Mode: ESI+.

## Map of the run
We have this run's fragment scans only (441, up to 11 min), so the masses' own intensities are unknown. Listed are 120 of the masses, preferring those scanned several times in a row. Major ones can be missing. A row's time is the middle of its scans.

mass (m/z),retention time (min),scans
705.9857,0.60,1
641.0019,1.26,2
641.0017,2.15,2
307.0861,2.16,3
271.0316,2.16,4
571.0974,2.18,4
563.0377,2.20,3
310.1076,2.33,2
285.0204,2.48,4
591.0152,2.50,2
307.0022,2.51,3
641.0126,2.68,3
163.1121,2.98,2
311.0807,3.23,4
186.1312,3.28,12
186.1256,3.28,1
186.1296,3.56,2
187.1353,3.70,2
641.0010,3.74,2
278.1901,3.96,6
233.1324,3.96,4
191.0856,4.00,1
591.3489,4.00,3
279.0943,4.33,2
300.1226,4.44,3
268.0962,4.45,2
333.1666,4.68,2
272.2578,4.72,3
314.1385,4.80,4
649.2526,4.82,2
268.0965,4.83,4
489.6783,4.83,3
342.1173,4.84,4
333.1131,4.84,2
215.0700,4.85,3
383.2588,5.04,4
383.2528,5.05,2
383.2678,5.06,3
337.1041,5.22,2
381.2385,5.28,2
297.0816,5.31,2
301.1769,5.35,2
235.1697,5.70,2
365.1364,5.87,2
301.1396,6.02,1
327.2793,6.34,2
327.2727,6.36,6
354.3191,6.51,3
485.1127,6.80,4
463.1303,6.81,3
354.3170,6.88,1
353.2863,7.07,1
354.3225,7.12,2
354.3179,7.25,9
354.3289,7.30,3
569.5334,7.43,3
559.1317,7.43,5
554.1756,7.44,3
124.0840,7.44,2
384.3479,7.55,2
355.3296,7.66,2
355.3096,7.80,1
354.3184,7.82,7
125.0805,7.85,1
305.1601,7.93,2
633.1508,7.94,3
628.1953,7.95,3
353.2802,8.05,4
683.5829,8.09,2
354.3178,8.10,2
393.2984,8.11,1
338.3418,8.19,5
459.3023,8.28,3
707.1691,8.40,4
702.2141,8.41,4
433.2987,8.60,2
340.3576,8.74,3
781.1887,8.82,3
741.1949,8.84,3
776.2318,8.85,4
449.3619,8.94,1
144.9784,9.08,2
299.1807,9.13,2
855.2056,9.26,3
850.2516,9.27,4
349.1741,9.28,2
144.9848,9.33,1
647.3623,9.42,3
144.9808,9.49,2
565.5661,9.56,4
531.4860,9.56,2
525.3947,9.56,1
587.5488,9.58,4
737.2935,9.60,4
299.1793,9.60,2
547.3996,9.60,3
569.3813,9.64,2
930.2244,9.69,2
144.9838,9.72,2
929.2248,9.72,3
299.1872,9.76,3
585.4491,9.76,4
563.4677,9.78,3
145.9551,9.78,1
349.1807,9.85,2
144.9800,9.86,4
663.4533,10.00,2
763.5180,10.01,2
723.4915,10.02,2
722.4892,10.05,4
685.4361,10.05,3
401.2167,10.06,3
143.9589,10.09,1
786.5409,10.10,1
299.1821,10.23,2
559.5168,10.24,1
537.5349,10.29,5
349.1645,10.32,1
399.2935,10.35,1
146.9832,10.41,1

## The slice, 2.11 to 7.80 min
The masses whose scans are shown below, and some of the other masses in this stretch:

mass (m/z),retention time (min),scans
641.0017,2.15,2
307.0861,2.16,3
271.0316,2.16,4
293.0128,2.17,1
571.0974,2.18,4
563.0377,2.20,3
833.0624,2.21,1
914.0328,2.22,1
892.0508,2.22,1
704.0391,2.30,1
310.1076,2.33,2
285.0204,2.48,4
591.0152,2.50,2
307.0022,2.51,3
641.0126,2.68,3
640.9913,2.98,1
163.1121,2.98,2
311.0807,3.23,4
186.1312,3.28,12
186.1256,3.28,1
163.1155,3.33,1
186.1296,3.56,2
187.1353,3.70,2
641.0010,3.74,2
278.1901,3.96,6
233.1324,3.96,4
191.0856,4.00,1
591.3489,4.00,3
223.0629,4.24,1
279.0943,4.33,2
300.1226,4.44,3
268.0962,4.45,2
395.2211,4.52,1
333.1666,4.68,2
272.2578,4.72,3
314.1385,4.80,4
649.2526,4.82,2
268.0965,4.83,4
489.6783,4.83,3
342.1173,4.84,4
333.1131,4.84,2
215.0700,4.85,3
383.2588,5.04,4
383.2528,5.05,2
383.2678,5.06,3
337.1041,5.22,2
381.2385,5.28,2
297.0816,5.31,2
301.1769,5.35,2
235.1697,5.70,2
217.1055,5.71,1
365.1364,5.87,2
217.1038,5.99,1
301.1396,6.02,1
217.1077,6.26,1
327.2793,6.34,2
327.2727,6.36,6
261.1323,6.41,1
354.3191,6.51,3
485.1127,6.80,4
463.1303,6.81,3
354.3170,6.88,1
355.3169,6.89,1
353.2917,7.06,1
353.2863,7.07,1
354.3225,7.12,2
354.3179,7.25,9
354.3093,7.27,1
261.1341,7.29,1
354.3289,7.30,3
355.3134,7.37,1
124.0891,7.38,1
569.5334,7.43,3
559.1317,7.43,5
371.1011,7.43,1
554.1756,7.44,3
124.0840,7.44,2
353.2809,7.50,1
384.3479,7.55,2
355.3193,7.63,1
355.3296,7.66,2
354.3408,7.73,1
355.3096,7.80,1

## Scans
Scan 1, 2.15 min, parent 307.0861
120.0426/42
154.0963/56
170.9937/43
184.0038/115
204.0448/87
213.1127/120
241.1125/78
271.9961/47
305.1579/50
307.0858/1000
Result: C13H15N4O3S+; most likely C13H14N4O3S as [M+H]+. No structure assigned.

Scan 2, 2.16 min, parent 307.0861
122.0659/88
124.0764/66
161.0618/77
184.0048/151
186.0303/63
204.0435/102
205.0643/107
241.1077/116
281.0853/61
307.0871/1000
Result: C13H15N4O3S+; most likely C13H14N4O3S as [M+H]+. No structure assigned. A better scan would help confirm this.
Structure candidates for C13H14N4O3S [M+H]+, most likely first:
C=Nc1ccc(S(=O)(=O)Nc2nc(C)cc(C)n2)cc1O (in silico): 0.09
CC(=O)Nc1ccc(S(=O)(=O)Nc2nccc(C)n2)cc1: 0.06
Cc1cc(C)nc(NS(=O)(=O)c2ccc(NC=O)cc2)n1: 0.05
formylsulfamethin, Cc1cc(NS(=O)(=O)c2ccc(NC=O)cc2)nc(C)n1: 0.05
other: 0.75
Assigned peaks:
124.0764 C7H10NO+
184.0048 C5H4N4O2S+•
204.0435 C6H10N3O3S+
241.1077 C13H13N4O+
307.0871 precursor

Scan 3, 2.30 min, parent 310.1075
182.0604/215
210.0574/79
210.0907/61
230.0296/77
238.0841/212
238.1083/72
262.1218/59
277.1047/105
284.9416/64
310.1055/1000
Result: Tentative composition C18H16NO4+.

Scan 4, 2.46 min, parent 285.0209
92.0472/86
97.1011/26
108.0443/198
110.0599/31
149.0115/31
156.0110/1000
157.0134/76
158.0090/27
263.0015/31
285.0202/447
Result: Tentatively Sulfachloropyridazine, Nc1ccc(S(=O)(=O)Nc2ccc(Cl)nn2)cc1 (C10H9ClN4O2S, [M+H]+). Likely class: Benzene and substituted derivatives. A better scan would help confirm this.
Structure candidates for C10H9ClN4O2S [M+H]+, most likely first:
Sulfachloropyridazine, Nc1ccc(S(=O)(=O)Nc2ccc(Cl)nn2)cc1: 0.54
Sulfaclozine, Nc1ccc(S(=O)(=O)Nc2cncc(Cl)n2)cc1: 0.33
sulfachlorpyrazine, Nc1ccc(S(=O)(=O)Nc2cnc(Cl)cn2)cc1: 0.03
other: 0.10
Assigned peaks:
108.0443 C6H6NO+
156.0110 C6H6NO2S+
285.0202 precursor

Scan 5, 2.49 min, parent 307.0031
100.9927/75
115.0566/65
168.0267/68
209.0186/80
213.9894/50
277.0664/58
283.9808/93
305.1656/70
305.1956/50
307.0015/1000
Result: Elutes with scan 4, and together they fit one molecule, C10H9ClN4O2S, as [M+H]+ there and [M+Na]+ here. That would make the ion C10H9ClN4NaO2S+.

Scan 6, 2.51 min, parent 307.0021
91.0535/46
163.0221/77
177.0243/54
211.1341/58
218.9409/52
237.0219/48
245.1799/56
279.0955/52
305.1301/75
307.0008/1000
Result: Comes out with scan 4, and together they fit one molecule, C10H9ClN4O2S, as [M+H]+ there and [M+Na]+ here. That would make the ion C10H9ClN4NaO2S+.

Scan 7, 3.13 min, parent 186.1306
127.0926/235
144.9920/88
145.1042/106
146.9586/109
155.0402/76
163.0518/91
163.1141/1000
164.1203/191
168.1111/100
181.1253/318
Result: No confident formula. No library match.

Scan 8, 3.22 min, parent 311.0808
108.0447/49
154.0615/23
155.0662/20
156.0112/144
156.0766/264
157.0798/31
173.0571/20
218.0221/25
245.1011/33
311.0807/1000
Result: Likely Sulfadimethoxine, COc1cc(NS(=O)(=O)c2ccc(N)cc2)nc(OC)n1 (C12H14N4O4S, [M+H]+). Likely class: Benzene and substituted derivatives.
Structure candidates for C12H14N4O4S [M+H]+, most likely first:
Sulfadimethoxine, COc1cc(NS(=O)(=O)c2ccc(N)cc2)nc(OC)n1: 0.79
sulphamoprine, COc1cc(OC)nc(NS(=O)(=O)c2ccc(N)cc2)n1: 0.09
Sulfadoxine, COc1ncnc(NS(=O)(=O)c2ccc(N)cc2)c1OC: 0.05
other: 0.07
Assigned peaks:
108.0447 C6H6NO+
154.0615 C6H8N3O2+ (*Nc1cc(OC)nc(OC)n1)
156.0112 C6H6NO2S+ (*S(=O)(=O)c1ccc(N)cc1)
156.0766 C6H10N3O2+ (*Nc1cc(OC)nc(OC)n1)
218.0221 C6H8N3O4S+ (*S(=O)(=O)Nc1cc(OC)nc(OC)n1)
311.0807 precursor

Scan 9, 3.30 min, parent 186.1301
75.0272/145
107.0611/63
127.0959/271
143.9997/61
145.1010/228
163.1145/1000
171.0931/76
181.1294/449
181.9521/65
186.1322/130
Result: No confident formula. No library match.

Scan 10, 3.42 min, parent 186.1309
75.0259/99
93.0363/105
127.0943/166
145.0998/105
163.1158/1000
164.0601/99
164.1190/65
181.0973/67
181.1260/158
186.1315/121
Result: No confident formula. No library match.

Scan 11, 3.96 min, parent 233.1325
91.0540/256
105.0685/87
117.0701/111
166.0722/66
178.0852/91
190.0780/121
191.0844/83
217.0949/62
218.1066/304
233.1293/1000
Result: Mass differences fit C3H6 to 191.0844. No confident formula. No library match.

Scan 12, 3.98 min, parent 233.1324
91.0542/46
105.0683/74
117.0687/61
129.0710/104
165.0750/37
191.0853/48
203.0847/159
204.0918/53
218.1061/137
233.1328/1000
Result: Tentative composition C18H17+.

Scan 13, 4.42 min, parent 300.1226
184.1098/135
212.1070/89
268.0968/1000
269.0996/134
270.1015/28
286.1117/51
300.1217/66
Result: Mass differences fit CH4O to 268.0968. Tentative formulas, best first: C17H18NO4+, score 0.92. If right, neutral C17H17NO4, [M+H]+. If C17H18NO4+: assigned product ions: 268.0968 C16H14NO3+, 212.1070 C14H14NO+. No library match.

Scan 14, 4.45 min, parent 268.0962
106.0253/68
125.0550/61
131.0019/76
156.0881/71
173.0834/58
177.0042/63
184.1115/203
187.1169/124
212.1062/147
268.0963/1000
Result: Tentative composition C16H14NO3+.

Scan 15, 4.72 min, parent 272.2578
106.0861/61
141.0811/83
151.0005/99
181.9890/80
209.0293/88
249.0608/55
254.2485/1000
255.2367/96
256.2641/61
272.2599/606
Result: Tentative formulas, best first: C16H34NO2+, score 0.90. If right, neutral C16H33NO2, [M+H]+. If C16H34NO2+: fragment formulas: 254.2485 C16H32NO+, 106.0861 C4H12NO2+. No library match.

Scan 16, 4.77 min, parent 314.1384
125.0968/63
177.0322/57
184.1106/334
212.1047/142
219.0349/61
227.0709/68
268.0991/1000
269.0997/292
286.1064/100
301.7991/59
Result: Composition C18H20NO4+; not identified further. A better scan would help confirm this.

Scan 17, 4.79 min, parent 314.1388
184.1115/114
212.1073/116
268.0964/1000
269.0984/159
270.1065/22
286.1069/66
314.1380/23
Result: Likely Coumarin 314, CCOC(=O)c1cc2cc3c4c(c2oc1=O)CCCN4CCC3 (C18H19NO4, [M+H]+). Likely class: Coumarins and derivatives.
Structure candidates for C18H19NO4 [M+H]+, most likely first:
Coumarin 314, CCOC(=O)c1cc2cc3c4c(c2oc1=O)CCCN4CCC3: 0.90
other: 0.10
Assigned peaks:
184.1115 C13H14N+
212.1073 C14H14NO+
268.0964 C16H14NO3+
286.1069 C16H16NO4+
314.1380 precursor

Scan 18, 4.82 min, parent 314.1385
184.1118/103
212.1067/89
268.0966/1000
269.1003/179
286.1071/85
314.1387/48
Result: Likely Coumarin 314, CCOC(=O)c1cc2cc3c4c(c2oc1=O)CCCN4CCC3 (C18H19NO4, [M+H]+). Likely class: Coumarins and derivatives.
Structure candidates for C18H19NO4 [M+H]+, most likely first:
Coumarin 314, CCOC(=O)c1cc2cc3c4c(c2oc1=O)CCCN4CCC3: 0.89
other: 0.11
Assigned peaks:
184.1118 C13H14N+
212.1067 C14H14NO+
268.0966 C16H14NO3+
286.1071 C16H16NO4+
314.1387 precursor

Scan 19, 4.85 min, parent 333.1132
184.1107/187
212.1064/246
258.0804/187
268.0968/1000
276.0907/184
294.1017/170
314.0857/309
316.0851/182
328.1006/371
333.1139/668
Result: Likely metal adduct ion.

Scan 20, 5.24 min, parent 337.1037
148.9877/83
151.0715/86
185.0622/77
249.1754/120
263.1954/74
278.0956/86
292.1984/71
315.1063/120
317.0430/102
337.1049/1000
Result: Tentative composition C18H18NaO5+. A better scan would help confirm this.

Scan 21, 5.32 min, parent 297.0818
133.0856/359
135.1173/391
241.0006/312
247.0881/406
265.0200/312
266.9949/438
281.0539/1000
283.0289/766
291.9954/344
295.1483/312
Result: Small ions: 133.0856 C6H13O3+. Often a marker: 133.0856 (polyethylene glycol unit); isomers are possible. No confident formula. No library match.

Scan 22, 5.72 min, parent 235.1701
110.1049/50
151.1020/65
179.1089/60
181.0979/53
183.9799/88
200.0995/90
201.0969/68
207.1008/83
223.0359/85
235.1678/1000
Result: Tentative composition C15H23O2+. A better scan would help confirm this.

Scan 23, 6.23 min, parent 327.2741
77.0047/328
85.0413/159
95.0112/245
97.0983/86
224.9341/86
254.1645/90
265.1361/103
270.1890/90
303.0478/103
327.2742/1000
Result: No confident formula. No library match.

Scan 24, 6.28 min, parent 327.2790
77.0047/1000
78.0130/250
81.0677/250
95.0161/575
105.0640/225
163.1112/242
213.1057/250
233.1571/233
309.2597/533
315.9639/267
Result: No confident formula. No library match.

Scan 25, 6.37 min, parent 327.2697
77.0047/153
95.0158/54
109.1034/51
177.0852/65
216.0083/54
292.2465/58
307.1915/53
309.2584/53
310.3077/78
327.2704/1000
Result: Mass differences fit H2O to 309.2584. No confident formula. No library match.

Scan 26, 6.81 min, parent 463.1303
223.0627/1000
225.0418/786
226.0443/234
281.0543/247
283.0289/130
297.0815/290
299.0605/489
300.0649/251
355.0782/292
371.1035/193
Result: No confident formula. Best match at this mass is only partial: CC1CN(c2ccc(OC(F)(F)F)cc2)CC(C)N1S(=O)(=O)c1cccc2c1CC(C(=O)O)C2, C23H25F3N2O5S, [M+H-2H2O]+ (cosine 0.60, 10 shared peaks).

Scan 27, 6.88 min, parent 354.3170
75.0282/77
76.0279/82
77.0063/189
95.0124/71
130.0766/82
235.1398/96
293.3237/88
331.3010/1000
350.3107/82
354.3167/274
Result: Small ions: 95.0124 C5H3O2+. No confident formula. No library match.

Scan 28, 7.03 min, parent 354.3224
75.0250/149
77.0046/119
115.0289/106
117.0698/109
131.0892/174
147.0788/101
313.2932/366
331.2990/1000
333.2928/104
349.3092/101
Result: Small ions: 117.0698 C9H9+. No confident formula. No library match.

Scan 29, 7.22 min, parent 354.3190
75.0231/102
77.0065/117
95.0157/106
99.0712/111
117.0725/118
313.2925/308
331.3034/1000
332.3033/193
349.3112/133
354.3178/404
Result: No confident formula. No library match.

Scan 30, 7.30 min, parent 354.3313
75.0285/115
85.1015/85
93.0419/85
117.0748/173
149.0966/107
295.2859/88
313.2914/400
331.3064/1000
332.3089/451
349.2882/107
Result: Small ions: 149.0966 C10H13O+, 85.1015 C6H13+. No confident formula. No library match.

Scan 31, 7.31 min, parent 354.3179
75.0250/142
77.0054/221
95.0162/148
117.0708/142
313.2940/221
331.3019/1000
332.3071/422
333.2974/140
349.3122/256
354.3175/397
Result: No confident formula. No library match.

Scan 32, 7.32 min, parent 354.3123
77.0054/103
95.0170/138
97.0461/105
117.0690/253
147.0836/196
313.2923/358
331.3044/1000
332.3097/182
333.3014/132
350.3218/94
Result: Small ions: 117.0690 C9H9+. No confident formula. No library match.

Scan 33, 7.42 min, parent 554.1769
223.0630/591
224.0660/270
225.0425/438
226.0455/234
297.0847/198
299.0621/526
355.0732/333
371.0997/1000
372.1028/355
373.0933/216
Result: Likely siloxane background ion.

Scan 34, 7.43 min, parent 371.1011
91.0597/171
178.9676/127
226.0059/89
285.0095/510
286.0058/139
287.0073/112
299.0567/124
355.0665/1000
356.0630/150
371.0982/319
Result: Likely siloxane background ion.

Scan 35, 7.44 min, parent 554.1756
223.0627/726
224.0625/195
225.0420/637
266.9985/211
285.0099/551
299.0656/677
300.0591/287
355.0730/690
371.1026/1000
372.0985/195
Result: Likely siloxane background ion.

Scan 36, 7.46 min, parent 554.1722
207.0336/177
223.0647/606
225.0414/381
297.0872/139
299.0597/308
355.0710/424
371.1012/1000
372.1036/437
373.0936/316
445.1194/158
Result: No confident formula. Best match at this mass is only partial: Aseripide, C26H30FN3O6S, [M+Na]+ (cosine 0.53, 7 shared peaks).

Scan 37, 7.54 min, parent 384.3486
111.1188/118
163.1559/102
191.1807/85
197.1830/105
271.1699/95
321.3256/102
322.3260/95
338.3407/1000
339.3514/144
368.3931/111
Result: Tentative composition C23H46NO3+. A better scan would help confirm this.
Assigned peaks:
338.3407 C22H44NO+

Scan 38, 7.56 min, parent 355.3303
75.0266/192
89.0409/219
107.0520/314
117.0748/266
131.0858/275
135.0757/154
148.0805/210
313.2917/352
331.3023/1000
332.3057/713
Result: Small ions: 131.0858 C10H11+. No confident formula. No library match.

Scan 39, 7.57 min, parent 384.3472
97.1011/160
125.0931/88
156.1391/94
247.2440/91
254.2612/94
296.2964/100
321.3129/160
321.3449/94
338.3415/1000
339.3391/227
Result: C23H46NO3+; most likely C23H45NO3 as [M+H]+. No structure assigned.
Assigned peaks:
97.1011 C7H13+
338.3415 C22H44NO+

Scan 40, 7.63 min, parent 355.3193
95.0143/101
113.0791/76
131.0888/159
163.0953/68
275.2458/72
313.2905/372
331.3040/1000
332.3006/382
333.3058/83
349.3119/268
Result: Tentative composition C22H43O3+. A better scan would help confirm this. Much of the strong signal is not assigned to this ion.

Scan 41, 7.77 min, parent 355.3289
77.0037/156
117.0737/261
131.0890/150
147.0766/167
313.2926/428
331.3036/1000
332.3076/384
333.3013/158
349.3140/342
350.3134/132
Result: Small ions: 147.0766 C5H11N2O3+. No confident formula. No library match.

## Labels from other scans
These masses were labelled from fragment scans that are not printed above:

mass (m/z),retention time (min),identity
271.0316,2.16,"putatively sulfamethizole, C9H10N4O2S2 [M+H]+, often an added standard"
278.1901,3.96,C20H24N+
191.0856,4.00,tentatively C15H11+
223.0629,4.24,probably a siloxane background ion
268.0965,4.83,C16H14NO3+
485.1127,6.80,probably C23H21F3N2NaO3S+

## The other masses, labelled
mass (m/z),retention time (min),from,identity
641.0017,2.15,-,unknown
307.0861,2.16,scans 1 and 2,probably C13H14N4O3S [M+H]+
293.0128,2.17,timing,"probably [M+Na]+ of the molecule that gives 271.0316 (putatively sulfamethizole), often an added standard"
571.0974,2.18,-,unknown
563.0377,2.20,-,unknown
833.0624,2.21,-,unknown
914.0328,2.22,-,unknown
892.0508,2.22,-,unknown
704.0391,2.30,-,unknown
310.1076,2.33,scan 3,tentatively C18H16NO4+
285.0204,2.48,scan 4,"tentatively Sulfachloropyridazine, C10H9ClN4O2S [M+H]+, often an added standard"
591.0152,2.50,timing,"probably [2M+Na]+ of the molecule that gives 285.0204 (tentatively Sulfachloropyridazine), often an added standard"
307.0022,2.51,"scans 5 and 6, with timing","probably [M+Na]+ of the molecule that gives 285.0204 (tentatively Sulfachloropyridazine), often an added standard"
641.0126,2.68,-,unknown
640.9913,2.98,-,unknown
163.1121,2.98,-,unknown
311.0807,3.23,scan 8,"likely Sulfadimethoxine, C12H14N4O4S [M+H]+, often an added standard"
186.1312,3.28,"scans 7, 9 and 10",unknown
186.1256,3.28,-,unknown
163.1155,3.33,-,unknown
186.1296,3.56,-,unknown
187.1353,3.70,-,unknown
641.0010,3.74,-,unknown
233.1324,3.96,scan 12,tentatively C18H17+
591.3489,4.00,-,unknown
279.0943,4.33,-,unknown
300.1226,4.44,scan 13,unknown
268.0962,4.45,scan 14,tentatively C16H14NO3+
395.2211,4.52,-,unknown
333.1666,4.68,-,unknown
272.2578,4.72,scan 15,unknown
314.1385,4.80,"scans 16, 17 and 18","likely Coumarin 314, C18H19NO4 [M+H]+, usually a lab contaminant"
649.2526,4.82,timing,"probably [2M+Na]+ of the molecule that gives 314.1385 (likely Coumarin 314), usually a lab contaminant"
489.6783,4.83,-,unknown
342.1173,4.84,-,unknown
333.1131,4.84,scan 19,probably a metal adduct ion
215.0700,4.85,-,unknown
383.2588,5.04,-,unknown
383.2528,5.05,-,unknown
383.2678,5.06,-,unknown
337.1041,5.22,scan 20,tentatively C18H18NaO5+
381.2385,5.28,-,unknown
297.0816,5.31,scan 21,unknown
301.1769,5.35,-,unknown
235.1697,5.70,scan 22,tentatively C15H23O2+
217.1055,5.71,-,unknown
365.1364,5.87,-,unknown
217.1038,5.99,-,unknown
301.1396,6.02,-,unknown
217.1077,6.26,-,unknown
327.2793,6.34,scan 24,unknown
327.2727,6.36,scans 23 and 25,unknown
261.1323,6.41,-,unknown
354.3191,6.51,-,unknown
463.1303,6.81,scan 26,unknown
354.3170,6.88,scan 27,unknown
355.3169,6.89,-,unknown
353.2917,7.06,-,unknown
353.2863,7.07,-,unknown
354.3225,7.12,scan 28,unknown
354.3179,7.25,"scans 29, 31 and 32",unknown
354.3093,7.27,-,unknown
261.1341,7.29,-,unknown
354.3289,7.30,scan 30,unknown
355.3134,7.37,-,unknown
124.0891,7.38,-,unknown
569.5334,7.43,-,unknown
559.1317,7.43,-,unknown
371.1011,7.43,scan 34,probably a siloxane background ion
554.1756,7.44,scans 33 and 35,probably a siloxane background ion
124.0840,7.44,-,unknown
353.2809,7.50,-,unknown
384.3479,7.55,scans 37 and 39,probably C23H45NO3 [M+H]+
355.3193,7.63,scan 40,tentatively C22H43O3+ (the spectrum may be mixed)
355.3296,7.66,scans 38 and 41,unknown
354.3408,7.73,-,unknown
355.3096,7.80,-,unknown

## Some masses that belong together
- At 2.16 min, 2 masses probably come from one molecule, putatively sulfamethizole (C9H10N4O2S2), often an added standard: 271.0316 [M+H]+ and 293.0128 [M+Na]+.
- At 2.48 min, 3 masses probably come from one molecule, tentatively Sulfachloropyridazine (C10H9ClN4O2S), often an added standard: 285.0204 [M+H]+, 307.0022 [M+Na]+ and 591.0152 [2M+Na]+.
- At 4.80 min, 2 masses probably come from one molecule, likely Coumarin 314 (C18H19NO4), usually a lab contaminant: 314.1385 [M+H]+ and 649.2526 [2M+Na]+.